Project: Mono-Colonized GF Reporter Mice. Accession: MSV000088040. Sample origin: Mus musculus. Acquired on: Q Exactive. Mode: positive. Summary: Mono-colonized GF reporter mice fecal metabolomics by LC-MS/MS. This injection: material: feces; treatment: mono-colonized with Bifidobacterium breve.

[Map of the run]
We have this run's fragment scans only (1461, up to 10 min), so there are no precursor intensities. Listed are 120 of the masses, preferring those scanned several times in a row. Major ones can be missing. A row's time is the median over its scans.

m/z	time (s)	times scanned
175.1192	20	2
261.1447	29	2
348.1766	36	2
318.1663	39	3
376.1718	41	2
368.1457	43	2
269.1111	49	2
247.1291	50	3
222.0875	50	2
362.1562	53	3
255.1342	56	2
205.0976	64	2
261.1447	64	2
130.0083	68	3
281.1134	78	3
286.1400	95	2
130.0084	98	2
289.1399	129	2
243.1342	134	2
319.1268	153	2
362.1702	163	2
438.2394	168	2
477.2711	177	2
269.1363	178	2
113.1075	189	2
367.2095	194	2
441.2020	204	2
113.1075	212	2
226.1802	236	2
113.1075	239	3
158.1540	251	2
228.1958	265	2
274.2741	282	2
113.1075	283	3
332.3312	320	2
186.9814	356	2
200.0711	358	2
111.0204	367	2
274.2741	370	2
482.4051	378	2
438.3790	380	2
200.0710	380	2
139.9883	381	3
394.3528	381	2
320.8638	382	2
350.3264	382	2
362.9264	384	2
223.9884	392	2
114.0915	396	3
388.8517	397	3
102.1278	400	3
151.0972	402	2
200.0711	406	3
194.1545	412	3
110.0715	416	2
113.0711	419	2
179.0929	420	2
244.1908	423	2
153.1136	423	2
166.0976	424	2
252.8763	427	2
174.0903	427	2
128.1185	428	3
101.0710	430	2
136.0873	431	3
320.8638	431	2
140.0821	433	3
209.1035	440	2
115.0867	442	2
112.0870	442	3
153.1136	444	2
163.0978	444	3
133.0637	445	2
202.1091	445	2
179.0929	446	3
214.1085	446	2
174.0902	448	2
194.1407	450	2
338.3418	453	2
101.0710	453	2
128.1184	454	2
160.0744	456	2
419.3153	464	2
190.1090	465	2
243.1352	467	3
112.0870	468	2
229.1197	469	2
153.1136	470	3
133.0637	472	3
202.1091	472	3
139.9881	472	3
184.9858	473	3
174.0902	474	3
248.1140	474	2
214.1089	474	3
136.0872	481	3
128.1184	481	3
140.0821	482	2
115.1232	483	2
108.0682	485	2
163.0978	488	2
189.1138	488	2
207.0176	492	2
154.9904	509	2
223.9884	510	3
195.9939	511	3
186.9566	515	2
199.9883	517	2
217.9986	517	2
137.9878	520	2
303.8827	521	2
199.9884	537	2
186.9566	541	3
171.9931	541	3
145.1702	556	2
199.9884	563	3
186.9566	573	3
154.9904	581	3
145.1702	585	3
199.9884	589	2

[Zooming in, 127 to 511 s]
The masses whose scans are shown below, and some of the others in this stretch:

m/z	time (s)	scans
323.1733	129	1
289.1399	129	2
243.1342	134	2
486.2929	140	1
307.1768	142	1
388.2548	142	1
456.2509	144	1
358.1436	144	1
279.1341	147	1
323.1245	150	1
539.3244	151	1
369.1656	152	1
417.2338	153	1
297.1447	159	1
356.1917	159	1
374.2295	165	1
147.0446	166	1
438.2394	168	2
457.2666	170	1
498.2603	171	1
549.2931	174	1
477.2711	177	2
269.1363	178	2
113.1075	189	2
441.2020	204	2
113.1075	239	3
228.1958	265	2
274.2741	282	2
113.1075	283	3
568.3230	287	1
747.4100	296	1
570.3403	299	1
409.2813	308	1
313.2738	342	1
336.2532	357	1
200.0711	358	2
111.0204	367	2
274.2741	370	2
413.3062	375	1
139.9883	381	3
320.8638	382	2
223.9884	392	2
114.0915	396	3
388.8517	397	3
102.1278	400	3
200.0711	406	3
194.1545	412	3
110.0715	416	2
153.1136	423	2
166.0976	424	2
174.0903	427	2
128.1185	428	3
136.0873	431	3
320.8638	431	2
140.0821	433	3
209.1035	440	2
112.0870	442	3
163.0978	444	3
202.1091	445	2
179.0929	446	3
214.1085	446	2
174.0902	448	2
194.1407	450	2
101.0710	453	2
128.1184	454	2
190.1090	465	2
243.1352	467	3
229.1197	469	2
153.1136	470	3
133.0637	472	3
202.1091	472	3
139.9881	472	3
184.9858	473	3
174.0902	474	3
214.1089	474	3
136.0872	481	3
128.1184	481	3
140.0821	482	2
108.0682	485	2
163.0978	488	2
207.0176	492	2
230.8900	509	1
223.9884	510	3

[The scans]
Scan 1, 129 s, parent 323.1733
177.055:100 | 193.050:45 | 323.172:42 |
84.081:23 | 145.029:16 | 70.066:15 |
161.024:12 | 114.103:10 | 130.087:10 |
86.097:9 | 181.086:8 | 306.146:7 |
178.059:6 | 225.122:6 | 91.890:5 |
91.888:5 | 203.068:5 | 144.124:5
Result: Likely formula C15H22N4O4 ([M+H]+, ion C15H23N4O4+).
Fragment ions: 70.066 = C4H8N+ | 84.081 = C5H10N+ | 86.097 = C5H12N+ | 114.103 = C5H12N3+ | 130.087 = C6H12NO2+ | 145.029 = C9H5O2+ | 161.024 = C9H5O3+ | 177.055 = C10H9O3+ | 181.086 = C10H13O3+ | 193.050 = C10H9O4+ | 306.146 = C15H20N3O4+ (loss of NH3) | 323.172 = precursor

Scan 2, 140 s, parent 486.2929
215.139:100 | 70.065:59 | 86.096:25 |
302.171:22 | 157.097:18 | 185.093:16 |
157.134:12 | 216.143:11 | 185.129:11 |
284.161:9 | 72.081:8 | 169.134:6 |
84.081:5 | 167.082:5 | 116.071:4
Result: Likely formula C22H39N5O7 ([M+H]+, ion C22H40N5O7+).
Fragment ions: 70.065 = C4H8N+ | 72.081 = C4H10N+ | 84.081 = C5H10N+ | 86.096 = C5H12N+ | 116.071 = C5H10NO2+ | 157.097 = C7H13N2O2+ | 157.134 = C8H17N2O+ | 167.082 = C8H11N2O2+ | 169.134 = C9H17N2O+ | 185.093 = C8H13N2O3+ | 185.129 = C9H17N2O2+ | 215.139 = C10H19N2O3+ | 284.161 = C13H22N3O4+ | 302.171 = C13H24N3O5+
Structure candidates for C22H39N5O7 [M+H]+, most likely first: CC(C)CC(NC(=O)C(C)N)C(=O)NC(CO)C(=O)N1CCCC1C(=O)NC(C(=O)O)C(C)C (in silico) 6% | CC(C)CC(N)C(=O)NC(C)C(=O)NC(CO)C(=O)N1CCCC1C(=O)NC(C(=O)O)C(C)C (in silico) 6% | something else 88%

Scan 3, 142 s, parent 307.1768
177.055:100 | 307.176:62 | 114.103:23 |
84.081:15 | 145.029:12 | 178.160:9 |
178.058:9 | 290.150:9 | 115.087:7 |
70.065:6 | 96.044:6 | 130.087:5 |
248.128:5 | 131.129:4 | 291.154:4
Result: Feruloyl agmatine, COc1cc(C=CC(=O)NCCCCNC(=N)N)ccc1O or a close isomer (C15H22N4O3, [M+H]+).
Fragment ions: 70.065 = C4H8N+ | 84.081 = C5H10N+ | 96.044 = C5H6NO+ | 114.103 = C5H12N3+ | 115.087 = C5H11N2O+ | 130.087 = C6H12NO2+ | 131.129 = C5H15N4+ | 145.029 = C9H5O2+ | 177.055 = C10H9O3+ | 178.160 = C12H20N+ | 248.128 = C14H18NO3+ (loss of CH5N3) | 290.150 = C15H20N3O3+ (loss of NH3) | 307.176 = precursor
Structure candidates for C15H22N4O3 [M+H]+, most likely first: Feruloyl agmatine, COc1cc(C=CC(=O)NCCCCNC(=N)N)ccc1O 44% | something else 56%

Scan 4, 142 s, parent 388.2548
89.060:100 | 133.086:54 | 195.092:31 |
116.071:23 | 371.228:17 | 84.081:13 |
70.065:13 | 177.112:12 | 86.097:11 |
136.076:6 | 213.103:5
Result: Ion formula C16H38NO9+; adduct and structure open.
Fragment ions: 89.060 = C4H9O2+ | 133.086 = C6H13O3+ | 177.112 = C8H17O4+ | 371.228 = C16H35O9+ (loss of NH3)

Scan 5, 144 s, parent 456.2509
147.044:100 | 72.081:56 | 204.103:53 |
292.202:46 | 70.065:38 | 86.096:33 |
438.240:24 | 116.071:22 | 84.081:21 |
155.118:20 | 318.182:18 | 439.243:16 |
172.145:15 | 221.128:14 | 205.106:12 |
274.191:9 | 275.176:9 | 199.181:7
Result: Likely formula C25H33N3O5 ([M+H]+, ion C25H34N3O5+).
Fragment ions: 70.065 = C4H8N+ | 72.081 = C4H10N+ | 84.081 = C5H10N+ | 86.096 = C5H12N+ | 116.071 = C5H10NO2+ | 147.044 = C9H7O2+ | 155.118 = C8H15N2O+ | 172.145 = C8H18N3O+ | 199.181 = C11H23N2O+ | 204.103 = C12H14NO2+ | 221.128 = C12H17N2O2+ | 274.191 = C16H24N3O+ | 275.176 = C16H23N2O2+ | 292.202 = C16H26N3O2+ | 318.182 = C17H24N3O3+ | 438.240 = C25H32N3O4+ (loss of H2O)

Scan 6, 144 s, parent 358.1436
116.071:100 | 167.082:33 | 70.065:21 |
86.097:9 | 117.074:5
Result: Likely formula C15H23N3O5S ([M+H]+, ion C15H24N3O5S+).
Fragment ions: 70.065 = C4H8N+ | 86.097 = C5H12N+ | 116.071 = C5H10NO2+ | 167.082 = C8H11N2O2+
Structure candidates, most likely first: CSCCC(NC(=O)C1CCC(=O)N1)C(=O)N1CCCC1C(=O)O as [M+H]+ (in silico) 20% | Glu-Met-Pro, CSCCC(NC(=O)C(N)CCC(=O)O)C(=O)N1CCCC1C(=O)O as [M+H-H2O]+ 5% | something else 75%

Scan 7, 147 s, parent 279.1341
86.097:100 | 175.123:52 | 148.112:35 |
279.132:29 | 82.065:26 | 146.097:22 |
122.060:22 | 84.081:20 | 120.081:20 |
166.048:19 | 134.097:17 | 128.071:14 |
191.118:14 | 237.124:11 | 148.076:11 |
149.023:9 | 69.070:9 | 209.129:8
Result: Best ion formula, uncertain: C14H19N2O4+. This ion alone may not settle the call.
Fragment ions: 69.070 = C5H9+ | 82.065 = C5H8N+ | 84.081 = C5H10N+ | 86.097 = C5H12N+ | 120.081 = C8H10N+ | 122.060 = C7H8NO+ | 128.071 = C6H10NO2+ | 134.097 = C9H12N+ | 146.097 = C10H12N+ | 148.076 = C9H10NO+ | 148.112 = C10H14N+ | 149.023 = C8H5O3+ | 175.123 = C11H15N2+ | 191.118 = C11H15N2O+ (loss of C3H4O3) | 209.129 = C11H17N2O2+ (loss of C3H2O2) | 237.124 = C12H17N2O3+ (loss of C2H2O) | 279.132 = precursor

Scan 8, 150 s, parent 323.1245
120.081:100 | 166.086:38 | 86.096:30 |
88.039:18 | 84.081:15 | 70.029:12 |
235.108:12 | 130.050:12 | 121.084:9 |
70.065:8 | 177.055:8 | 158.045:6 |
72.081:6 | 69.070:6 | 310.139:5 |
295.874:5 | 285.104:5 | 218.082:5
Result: Likely formula C15H18N2O6 ([M+H]+, ion C15H19N2O6+). Class: Carboxylic acids and derivatives.
Fragment ions: 69.070 = C5H9+ | 70.029 = C3H4NO+ | 70.065 = C4H8N+ | 72.081 = C4H10N+ | 84.081 = C5H10N+ | 86.096 = C5H12N+ | 88.039 = C3H6NO2+ | 120.081 = C8H10N+ | 130.050 = C5H8NO3+ | 158.045 = C6H8NO4+ | 166.086 = C9H12NO2+ | 177.055 = C10H9O3+ | 218.082 = C12H12NO3+ | 235.108 = C12H15N2O3+ (loss of C3H4O3)
Structure candidates for C15H18N2O6 [M+H]+, most likely first: CC(=O)NC(CC(=O)O)C(=O)NC(Cc1ccccc1)C(=O)O (in silico) 21% | something else 79%

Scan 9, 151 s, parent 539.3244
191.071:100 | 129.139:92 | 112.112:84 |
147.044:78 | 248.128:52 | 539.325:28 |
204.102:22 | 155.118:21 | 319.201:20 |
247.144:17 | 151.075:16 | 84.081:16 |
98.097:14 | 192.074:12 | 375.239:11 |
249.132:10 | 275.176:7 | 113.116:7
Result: Likely formula C30H42N4O5 ([M+H]+, ion C30H43N4O5+).
Fragment ions: 84.081 = C5H10N+ | 98.097 = C6H12N+ | 112.112 = C7H14N+ | 129.139 = C7H17N2+ | 147.044 = C9H7O2+ | 151.075 = C9H11O2+ | 155.118 = C8H15N2O+ | 191.071 = C11H11O3+ | 204.102 = C12H14NO2+ | 247.144 = C14H19N2O2+ | 248.128 = C14H18NO3+ | 275.176 = C16H23N2O2+ | 319.201 = C18H27N2O3+ | 375.239 = C20H31N4O3+ | 539.325 = precursor
Structure candidates for C30H42N4O5 [M+H]+, most likely first: COc1ccc(C=CC(=O)N2CCCCNCCCNC(c3ccc(O)cc3)CC(=O)NCCC2)cc1OC (in silico) 13% | something else 87%

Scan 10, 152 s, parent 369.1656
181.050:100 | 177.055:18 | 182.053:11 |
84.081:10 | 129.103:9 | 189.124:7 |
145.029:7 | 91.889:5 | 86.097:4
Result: Likely formula C17H24N2O7 ([M+H]+, ion C17H25N2O7+).
Fragment ions: 84.081 = C5H10N+ | 86.097 = C5H12N+ | 129.103 = C6H13N2O+ | 145.029 = C9H5O2+ | 177.055 = C10H9O3+ | 181.050 = C9H9O4+ | 189.124 = C8H17N2O3+
Structure candidates for C17H24N2O7 [M+H]+, most likely first: COc1cc(C(=O)NCCCCC(NC(C)=O)C(=O)O)cc(OC)c1O (in silico) 21% | something else 79%

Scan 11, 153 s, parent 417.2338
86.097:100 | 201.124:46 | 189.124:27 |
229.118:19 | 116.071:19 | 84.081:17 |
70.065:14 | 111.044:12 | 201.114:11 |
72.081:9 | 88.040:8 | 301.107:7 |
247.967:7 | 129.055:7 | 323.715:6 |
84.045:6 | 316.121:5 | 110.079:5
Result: Likely formula C18H32N4O7 ([M+H]+, ion C18H33N4O7+).
Fragment ions: 70.065 = C4H8N+ | 72.081 = C4H10N+ | 84.045 = C4H6NO+ | 84.081 = C5H10N+ | 86.097 = C5H12N+ | 88.040 = C3H6NO2+ | 111.044 = C6H7O2+ | 116.071 = C5H10NO2+ | 129.055 = C6H9O3+ | 189.124 = C8H17N2O3+ | 201.114 = C11H13N4+ | 201.124 = C9H17N2O3+ | 229.118 = C10H17N2O4+

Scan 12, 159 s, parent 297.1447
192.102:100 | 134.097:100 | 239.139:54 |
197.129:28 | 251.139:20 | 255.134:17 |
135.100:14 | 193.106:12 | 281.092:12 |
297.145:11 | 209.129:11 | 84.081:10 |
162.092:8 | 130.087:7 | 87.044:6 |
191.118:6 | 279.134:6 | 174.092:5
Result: Likely formula C14H20N2O5 ([M+H]+, ion C14H21N2O5+). Class: Carboxylic acids and derivatives.
Fragment ions: 84.081 = C5H10N+ | 87.044 = C4H7O2+ | 130.087 = C6H12NO2+ | 134.097 = C9H12N+ | 162.092 = C10H12NO+ | 174.092 = C11H12NO+ | 191.118 = C11H15N2O+ | 192.102 = C11H14NO2+ | 197.129 = C10H17N2O2+ | 209.129 = C11H17N2O2+ (loss of C3H4O3) | 239.139 = C12H19N2O3+ (loss of C2H2O2) | 251.139 = C13H19N2O3+ (loss of CH2O2) | 255.134 = C12H19N2O4+ (loss of C2H2O) | 279.134 = C14H19N2O4+ (loss of H2O) | 297.145 = precursor
Structure candidates for C14H20N2O5 [M+H]+, most likely first: CC(=O)NC(CCCCn1cccc1C(=O)CO)C(=O)O (in silico) 11% | CC(=O)NC(CCCCn1c(C=O)ccc1CO)C(=O)O (in silico) 3% | something else 86%

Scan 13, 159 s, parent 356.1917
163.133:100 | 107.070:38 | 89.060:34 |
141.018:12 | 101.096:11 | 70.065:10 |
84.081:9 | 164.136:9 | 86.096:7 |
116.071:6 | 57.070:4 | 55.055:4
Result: Likely formula C14H26O9 ([M+NH4]+, ion C14H30NO9+).
Fragment ions: 55.055 = C4H7+ | 57.070 = C4H9+ | 89.060 = C4H9O2+ | 101.096 = C6H13O+ | 107.070 = C4H11O3+ | 141.018 = C6H5O4+ | 163.133 = C8H19O3+
Structure candidates for C14H26O9 [M+NH4]+, most likely first: CCCCOCCOCCOC1OC(C(=O)O)C(O)C(O)C1O (in silico) 22% | something else 78%

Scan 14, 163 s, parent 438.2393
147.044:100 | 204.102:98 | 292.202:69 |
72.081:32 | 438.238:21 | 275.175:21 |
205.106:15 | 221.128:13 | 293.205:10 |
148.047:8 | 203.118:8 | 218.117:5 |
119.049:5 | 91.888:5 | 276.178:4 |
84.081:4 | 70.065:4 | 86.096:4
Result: Tentative: Dicoumaroyl Spermidine (C25H31N3O4, [M+H]+), O=C(C=Cc1ccc(O)cc1)NCCCCNCCCNC(=O)C=Cc1ccc(O)cc1, or a close isomer.
Fragment ions: 72.081 = C4H10N+ | 119.049 = C8H7O+ | 147.044 = C9H7O2+ | 203.118 = C12H15N2O+ | 204.102 = C12H14NO2+ | 221.128 = C12H17N2O2+ | 275.175 = C16H23N2O2+ | 292.202 = C16H26N3O2+ | 438.238 = precursor

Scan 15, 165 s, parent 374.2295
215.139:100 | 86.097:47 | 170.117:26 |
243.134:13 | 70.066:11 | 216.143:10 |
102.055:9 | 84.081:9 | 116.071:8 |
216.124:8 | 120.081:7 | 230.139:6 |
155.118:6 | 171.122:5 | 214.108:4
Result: Likely formula C17H31N3O6 ([M+H]+, ion C17H32N3O6+).
Fragment ions: 70.066 = C4H8N+ | 84.081 = C5H10N+ | 86.097 = C5H12N+ | 102.055 = C4H8NO2+ | 116.071 = C5H10NO2+ | 120.081 = C8H10N+ | 155.118 = C8H15N2O+ | 170.117 = C9H16NO2+ | 214.108 = C10H16NO4+ | 215.139 = C10H19N2O3+ | 216.124 = C10H18NO4+ | 230.139 = C11H20NO4+ | 243.134 = C11H19N2O4+

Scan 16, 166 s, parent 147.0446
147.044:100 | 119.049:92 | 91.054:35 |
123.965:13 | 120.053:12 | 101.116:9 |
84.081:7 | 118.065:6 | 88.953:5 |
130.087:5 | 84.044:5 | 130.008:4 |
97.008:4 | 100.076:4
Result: Ion formula C9H7O2+; adduct and structure open.
Fragment ions: 91.054 = C7H7+ (loss of C2O2) | 119.049 = C8H7O+ (loss of CO) | 147.044 = precursor

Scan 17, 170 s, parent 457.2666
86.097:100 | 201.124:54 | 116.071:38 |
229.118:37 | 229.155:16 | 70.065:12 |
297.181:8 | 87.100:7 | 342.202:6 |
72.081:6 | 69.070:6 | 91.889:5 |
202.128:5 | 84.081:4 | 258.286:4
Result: Likely formula C21H36N4O7 ([M+H]+, ion C21H37N4O7+).
Fragment ions: 69.070 = C5H9+ | 70.065 = C4H8N+ | 72.081 = C4H10N+ | 84.081 = C5H10N+ | 86.097 = C5H12N+ | 116.071 = C5H10NO2+ | 201.124 = C9H17N2O3+ | 229.118 = C10H17N2O4+ | 229.155 = C11H21N2O3+ | 297.181 = C15H25N2O4+ | 342.202 = C16H28N3O5+

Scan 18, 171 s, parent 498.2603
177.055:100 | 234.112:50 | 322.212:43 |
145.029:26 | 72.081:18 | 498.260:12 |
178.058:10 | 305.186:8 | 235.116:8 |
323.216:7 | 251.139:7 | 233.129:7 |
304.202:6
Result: Likely formula C27H35N3O6 ([M+H]+, ion C27H36N3O6+). Class: Cinnamic acids and derivatives.
Fragment ions: 72.081 = C4H10N+ | 145.029 = C9H5O2+ | 177.055 = C10H9O3+ | 233.129 = C13H17N2O2+ | 234.112 = C13H16NO3+ | 251.139 = C13H19N2O3+ | 304.202 = C17H26N3O2+ | 305.186 = C17H25N2O3+ | 322.212 = C17H28N3O3+ | 498.260 = precursor
Structure candidates for C27H35N3O6 [M+H]+, most likely first: COc1cc(C=CC(=O)NCCCN(CCCCN)C(=O)C=Cc2ccc(O)c(OC)c2)ccc1O 29% | Di-feruloyl-spermidine, COc1cc(C=CC(=O)NCCCCNCCCNC(=O)C=Cc2ccc(O)c(OC)c2)ccc1O 17% | COc1cc(C=CC(=O)NCCCCN(CCCN)C(=O)C=Cc2ccc(O)c(OC)c2)ccc1O 5% | something else 49%

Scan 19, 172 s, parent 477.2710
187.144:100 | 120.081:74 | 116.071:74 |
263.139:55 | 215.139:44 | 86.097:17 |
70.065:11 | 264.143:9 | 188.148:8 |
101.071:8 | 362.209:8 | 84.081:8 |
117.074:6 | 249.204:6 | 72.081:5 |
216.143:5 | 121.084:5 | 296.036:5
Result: Likely formula C24H36N4O6 ([M+H]+, ion C24H37N4O6+).
Fragment ions: 70.065 = C4H8N+ | 72.081 = C4H10N+ | 84.081 = C5H10N+ | 86.097 = C5H12N+ | 101.071 = C4H9N2O+ | 116.071 = C5H10NO2+ | 120.081 = C8H10N+ | 187.144 = C9H19N2O2+ | 215.139 = C10H19N2O3+ | 263.139 = C14H19N2O3+ | 362.209 = C19H28N3O4+
Structure candidates for C24H36N4O6 [M+H]+, most likely first: CCC(C)C(NC(=O)C(N)C(C)O)C(=O)NC(Cc1ccccc1)C(=O)N1CCCC1C(=O)O (in silico) 19% | CC(C)CC(NC(=O)C(N)C(C)O)C(=O)NC(Cc1ccccc1)C(=O)N1CCCC1C(=O)O (in silico) 3% | something else 78%

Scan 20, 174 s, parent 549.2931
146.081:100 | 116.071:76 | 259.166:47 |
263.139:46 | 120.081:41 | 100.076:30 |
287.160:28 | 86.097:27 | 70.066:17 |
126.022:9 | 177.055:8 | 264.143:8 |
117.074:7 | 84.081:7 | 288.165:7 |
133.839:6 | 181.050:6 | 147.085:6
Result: Likely formula C27H40N4O8 ([M+H]+, ion C27H41N4O8+).
Fragment ions: 70.066 = C4H8N+ | 84.081 = C5H10N+ | 86.097 = C5H12N+ | 100.076 = C5H10NO+ | 116.071 = C5H10NO2+ | 120.081 = C8H10N+ | 146.081 = C6H12NO3+ | 177.055 = C10H9O3+ | 181.050 = C9H9O4+ | 259.166 = C12H23N2O4+ | 263.139 = C14H19N2O3+ | 287.160 = C13H23N2O5+

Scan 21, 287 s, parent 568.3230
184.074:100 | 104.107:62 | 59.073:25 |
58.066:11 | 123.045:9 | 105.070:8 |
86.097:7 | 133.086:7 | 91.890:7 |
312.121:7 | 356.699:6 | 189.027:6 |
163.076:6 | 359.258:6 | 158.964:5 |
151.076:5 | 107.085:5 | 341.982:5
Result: Tentatively the lipid PC 18:1;O2 (C26H50NO10P, [M+H]+). A better scan would help confirm this.
Fragment ions: 58.066 = C3H8N+ | 86.097 = C5H12N+ | 104.107 = C5H14NO+ | 105.070 = C8H9+ | 107.085 = C8H11+ | 123.045 = C7H7O2+ | 133.086 = C6H13O3+ | 151.076 = C9H11O2+ | 163.076 = C10H11O2+ | 184.074 = C5H15NO4P+ | 312.121 = C11H23NO7P+ | 359.258 = C23H35O3+

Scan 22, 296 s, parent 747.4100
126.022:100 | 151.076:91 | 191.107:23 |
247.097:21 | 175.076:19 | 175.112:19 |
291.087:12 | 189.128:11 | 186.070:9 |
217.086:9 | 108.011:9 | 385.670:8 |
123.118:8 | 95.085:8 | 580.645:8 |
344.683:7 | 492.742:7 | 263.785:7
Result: Low-mass fragments fit 123.118 C9H15+, 95.085 C7H11+.

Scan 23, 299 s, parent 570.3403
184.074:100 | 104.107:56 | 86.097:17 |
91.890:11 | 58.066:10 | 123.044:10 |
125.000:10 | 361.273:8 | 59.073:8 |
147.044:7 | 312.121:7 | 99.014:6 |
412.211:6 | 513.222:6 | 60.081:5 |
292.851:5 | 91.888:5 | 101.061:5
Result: Ranked ion formulas (unconfirmed): C26H53NO10P+ 0.57; C31H49NNaO7+ 0.27. Under C26H53NO10P+: fragment formulas: 412.211 C17H35NO8P+, 361.273 C23H37O3+, 312.121 C11H23NO7P+, 184.074 C5H15NO4P+, 147.044 C9H7O2+, 125.000 C2H6O4P+, 123.044 C7H7O2+, 104.107 C5H14NO+, 86.097 C5H12N+, 60.081 C3H10N+, 58.066 C3H8N+.

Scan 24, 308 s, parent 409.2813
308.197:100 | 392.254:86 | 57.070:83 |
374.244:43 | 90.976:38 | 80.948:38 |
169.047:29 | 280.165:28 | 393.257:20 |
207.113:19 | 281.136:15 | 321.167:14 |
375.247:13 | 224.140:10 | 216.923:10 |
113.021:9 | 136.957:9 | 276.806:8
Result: Best ion formula, uncertain: C21H37N4O4+.
Fragment ions: 57.070 = C4H9+ | 207.113 = C11H15N2O2+ | 224.140 = C11H18N3O2+ | 280.165 = C14H22N3O3+ | 281.136 = C13H19N3O4+• | 308.197 = C16H26N3O3+ | 374.244 = C21H32N3O3+ (loss of H2O + NH3) | 392.254 = C21H34N3O4+ (loss of NH3)

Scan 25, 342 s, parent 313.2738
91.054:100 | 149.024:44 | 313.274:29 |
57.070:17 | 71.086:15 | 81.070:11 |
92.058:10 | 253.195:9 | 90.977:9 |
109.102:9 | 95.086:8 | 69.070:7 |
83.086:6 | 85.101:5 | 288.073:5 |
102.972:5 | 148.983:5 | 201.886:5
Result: Tentatively the lipid MG 16:0 (C19H38O4, [M+H-H2O]+).
Fragment ions: 57.070 = C4H9+ | 69.070 = C5H9+ | 71.086 = C5H11+ | 81.070 = C6H9+ | 83.086 = C6H11+ | 85.101 = C6H13+ | 91.054 = C7H7+ | 95.086 = C7H11+ | 109.102 = C8H13+ | 313.274 = precursor

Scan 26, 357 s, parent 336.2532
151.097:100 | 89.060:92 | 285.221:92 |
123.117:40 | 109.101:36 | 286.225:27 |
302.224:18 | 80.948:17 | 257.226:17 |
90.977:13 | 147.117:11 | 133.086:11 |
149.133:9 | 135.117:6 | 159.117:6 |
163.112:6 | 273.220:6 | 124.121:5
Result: Likely formula C20H30O3 ([M+NH4]+, ion C20H34NO3+).

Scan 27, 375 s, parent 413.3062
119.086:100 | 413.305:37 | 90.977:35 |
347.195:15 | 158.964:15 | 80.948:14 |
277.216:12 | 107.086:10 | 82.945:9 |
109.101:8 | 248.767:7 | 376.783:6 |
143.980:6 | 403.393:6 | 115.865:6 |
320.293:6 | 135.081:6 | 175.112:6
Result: Low-mass fragments fit 135.081 C9H11O+, 119.086 C9H11+, 109.101 C8H13+, 107.086 C8H11+.

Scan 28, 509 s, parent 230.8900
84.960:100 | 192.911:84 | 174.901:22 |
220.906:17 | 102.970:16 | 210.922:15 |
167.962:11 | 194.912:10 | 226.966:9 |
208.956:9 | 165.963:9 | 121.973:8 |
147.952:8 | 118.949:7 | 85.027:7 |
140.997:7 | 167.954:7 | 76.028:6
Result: Likely inorganic or metal-containing ion.

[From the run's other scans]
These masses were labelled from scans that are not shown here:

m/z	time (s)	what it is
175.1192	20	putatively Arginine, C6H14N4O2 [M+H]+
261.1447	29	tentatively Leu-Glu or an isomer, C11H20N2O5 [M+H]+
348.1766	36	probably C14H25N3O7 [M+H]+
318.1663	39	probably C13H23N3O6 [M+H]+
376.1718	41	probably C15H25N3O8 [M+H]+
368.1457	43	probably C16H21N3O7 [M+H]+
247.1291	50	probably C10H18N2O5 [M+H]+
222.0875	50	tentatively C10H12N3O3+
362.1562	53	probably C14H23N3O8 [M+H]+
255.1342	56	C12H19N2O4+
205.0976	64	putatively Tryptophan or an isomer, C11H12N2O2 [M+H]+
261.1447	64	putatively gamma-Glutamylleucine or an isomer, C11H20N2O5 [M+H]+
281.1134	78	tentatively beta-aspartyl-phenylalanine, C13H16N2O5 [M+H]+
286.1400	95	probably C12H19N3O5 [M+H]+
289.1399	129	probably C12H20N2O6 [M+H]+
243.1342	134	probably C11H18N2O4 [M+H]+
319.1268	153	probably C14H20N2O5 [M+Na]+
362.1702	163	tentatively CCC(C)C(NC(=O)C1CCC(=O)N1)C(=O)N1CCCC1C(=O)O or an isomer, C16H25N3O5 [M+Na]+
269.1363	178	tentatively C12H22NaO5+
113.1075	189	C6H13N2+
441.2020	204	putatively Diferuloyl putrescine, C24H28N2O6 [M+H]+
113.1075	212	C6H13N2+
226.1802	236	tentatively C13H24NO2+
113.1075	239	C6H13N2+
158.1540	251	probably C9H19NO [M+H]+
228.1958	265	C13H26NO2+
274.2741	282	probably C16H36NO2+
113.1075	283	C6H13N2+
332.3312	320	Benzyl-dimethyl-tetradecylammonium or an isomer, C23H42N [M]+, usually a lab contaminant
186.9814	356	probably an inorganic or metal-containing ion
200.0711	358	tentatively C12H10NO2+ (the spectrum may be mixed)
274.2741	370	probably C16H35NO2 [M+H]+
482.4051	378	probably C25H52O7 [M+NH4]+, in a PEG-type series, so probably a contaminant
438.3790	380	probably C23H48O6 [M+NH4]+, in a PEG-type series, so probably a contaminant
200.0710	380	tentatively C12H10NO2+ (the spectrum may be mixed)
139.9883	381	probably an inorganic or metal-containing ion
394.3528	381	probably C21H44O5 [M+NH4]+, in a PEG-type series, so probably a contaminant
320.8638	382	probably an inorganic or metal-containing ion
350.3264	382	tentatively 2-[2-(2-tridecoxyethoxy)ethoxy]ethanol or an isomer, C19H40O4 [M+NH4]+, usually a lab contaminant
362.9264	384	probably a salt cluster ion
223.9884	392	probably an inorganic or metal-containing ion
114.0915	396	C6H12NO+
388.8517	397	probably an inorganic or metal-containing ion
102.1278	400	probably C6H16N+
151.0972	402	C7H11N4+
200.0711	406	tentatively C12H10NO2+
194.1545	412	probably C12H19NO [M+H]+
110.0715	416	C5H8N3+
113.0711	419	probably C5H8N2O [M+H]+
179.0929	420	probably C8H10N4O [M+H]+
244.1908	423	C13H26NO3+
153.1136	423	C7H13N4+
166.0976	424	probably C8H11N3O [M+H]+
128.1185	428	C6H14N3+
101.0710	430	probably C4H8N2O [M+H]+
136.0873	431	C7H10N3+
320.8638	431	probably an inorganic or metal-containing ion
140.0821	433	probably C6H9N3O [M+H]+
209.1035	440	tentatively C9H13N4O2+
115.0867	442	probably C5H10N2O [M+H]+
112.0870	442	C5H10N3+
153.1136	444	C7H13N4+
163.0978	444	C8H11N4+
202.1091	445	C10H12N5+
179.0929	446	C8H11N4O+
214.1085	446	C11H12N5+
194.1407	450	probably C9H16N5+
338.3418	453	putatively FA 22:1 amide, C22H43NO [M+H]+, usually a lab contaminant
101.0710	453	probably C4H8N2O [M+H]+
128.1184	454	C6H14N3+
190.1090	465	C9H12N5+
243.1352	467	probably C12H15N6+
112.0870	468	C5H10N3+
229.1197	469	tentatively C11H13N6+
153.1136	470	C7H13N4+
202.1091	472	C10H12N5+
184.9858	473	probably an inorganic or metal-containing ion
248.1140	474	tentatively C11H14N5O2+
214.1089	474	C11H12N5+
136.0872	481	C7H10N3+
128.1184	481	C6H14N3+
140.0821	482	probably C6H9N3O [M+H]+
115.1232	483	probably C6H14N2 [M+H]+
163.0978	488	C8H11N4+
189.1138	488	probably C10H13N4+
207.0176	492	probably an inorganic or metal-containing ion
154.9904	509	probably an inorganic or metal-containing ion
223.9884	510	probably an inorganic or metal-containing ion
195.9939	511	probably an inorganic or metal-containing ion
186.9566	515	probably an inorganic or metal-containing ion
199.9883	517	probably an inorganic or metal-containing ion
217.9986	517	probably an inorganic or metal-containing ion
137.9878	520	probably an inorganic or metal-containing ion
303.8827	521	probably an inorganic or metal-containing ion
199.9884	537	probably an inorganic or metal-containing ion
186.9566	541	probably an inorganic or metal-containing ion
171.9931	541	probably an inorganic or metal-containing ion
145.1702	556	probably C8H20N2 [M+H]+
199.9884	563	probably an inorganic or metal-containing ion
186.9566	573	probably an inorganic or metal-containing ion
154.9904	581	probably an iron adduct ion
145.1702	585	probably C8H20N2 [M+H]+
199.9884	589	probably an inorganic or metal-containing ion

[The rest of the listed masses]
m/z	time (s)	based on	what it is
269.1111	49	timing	probably [M+Na]+ of the molecule that gives 247.1291 (C10H18N2O5)
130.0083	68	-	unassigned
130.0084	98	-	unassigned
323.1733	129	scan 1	probably C15H22N4O4 [M+H]+
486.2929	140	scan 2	probably C22H39N5O7 [M+H]+
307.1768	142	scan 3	Feruloyl agmatine or an isomer, C15H22N4O3 [M+H]+
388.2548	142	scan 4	C16H38NO9+
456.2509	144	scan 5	probably C25H33N3O5 [M+H]+
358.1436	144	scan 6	probably C15H23N3O5S [M+H]+
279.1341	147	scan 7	tentatively C14H19N2O4+
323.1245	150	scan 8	probably C15H18N2O6 [M+H]+
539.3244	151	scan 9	probably C30H42N4O5 [M+H]+
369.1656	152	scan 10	probably C17H24N2O7 [M+H]+
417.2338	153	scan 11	probably C18H32N4O7 [M+H]+
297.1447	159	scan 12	probably C14H20N2O5 [M+H]+
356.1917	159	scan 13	probably C14H26O9 [M+NH4]+
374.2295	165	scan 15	probably C17H31N3O6 [M+H]+
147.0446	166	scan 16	C9H7O2+
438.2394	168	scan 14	tentatively Dicoumaroyl Spermidine or an isomer, C25H31N3O4 [M+H]+
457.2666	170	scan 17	probably C21H36N4O7 [M+H]+
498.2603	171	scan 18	probably C27H35N3O6 [M+H]+
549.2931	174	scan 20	probably C27H40N4O8 [M+H]+
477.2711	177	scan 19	probably C24H36N4O6 [M+H]+
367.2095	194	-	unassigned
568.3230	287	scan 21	tentatively PC 18:1;O2, C26H50NO10P [M+H]+
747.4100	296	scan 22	unassigned
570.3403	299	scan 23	unassigned
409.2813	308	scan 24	tentatively C21H37N4O4+
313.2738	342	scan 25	tentatively MG 16:0, C19H38O4 [M+H-H2O]+
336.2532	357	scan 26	probably C20H30O3 [M+NH4]+
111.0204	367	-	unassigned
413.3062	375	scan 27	unassigned
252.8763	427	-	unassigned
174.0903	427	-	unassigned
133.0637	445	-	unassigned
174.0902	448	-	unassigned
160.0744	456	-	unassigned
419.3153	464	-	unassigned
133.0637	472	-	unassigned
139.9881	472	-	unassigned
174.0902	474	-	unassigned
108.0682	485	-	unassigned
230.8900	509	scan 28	probably an inorganic or metal-containing ion

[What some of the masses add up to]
- At 50 s, 2 masses probably come from one molecule, C10H18N2O5: 247.1291 [M+H]+ and 269.1111 [M+Na]+.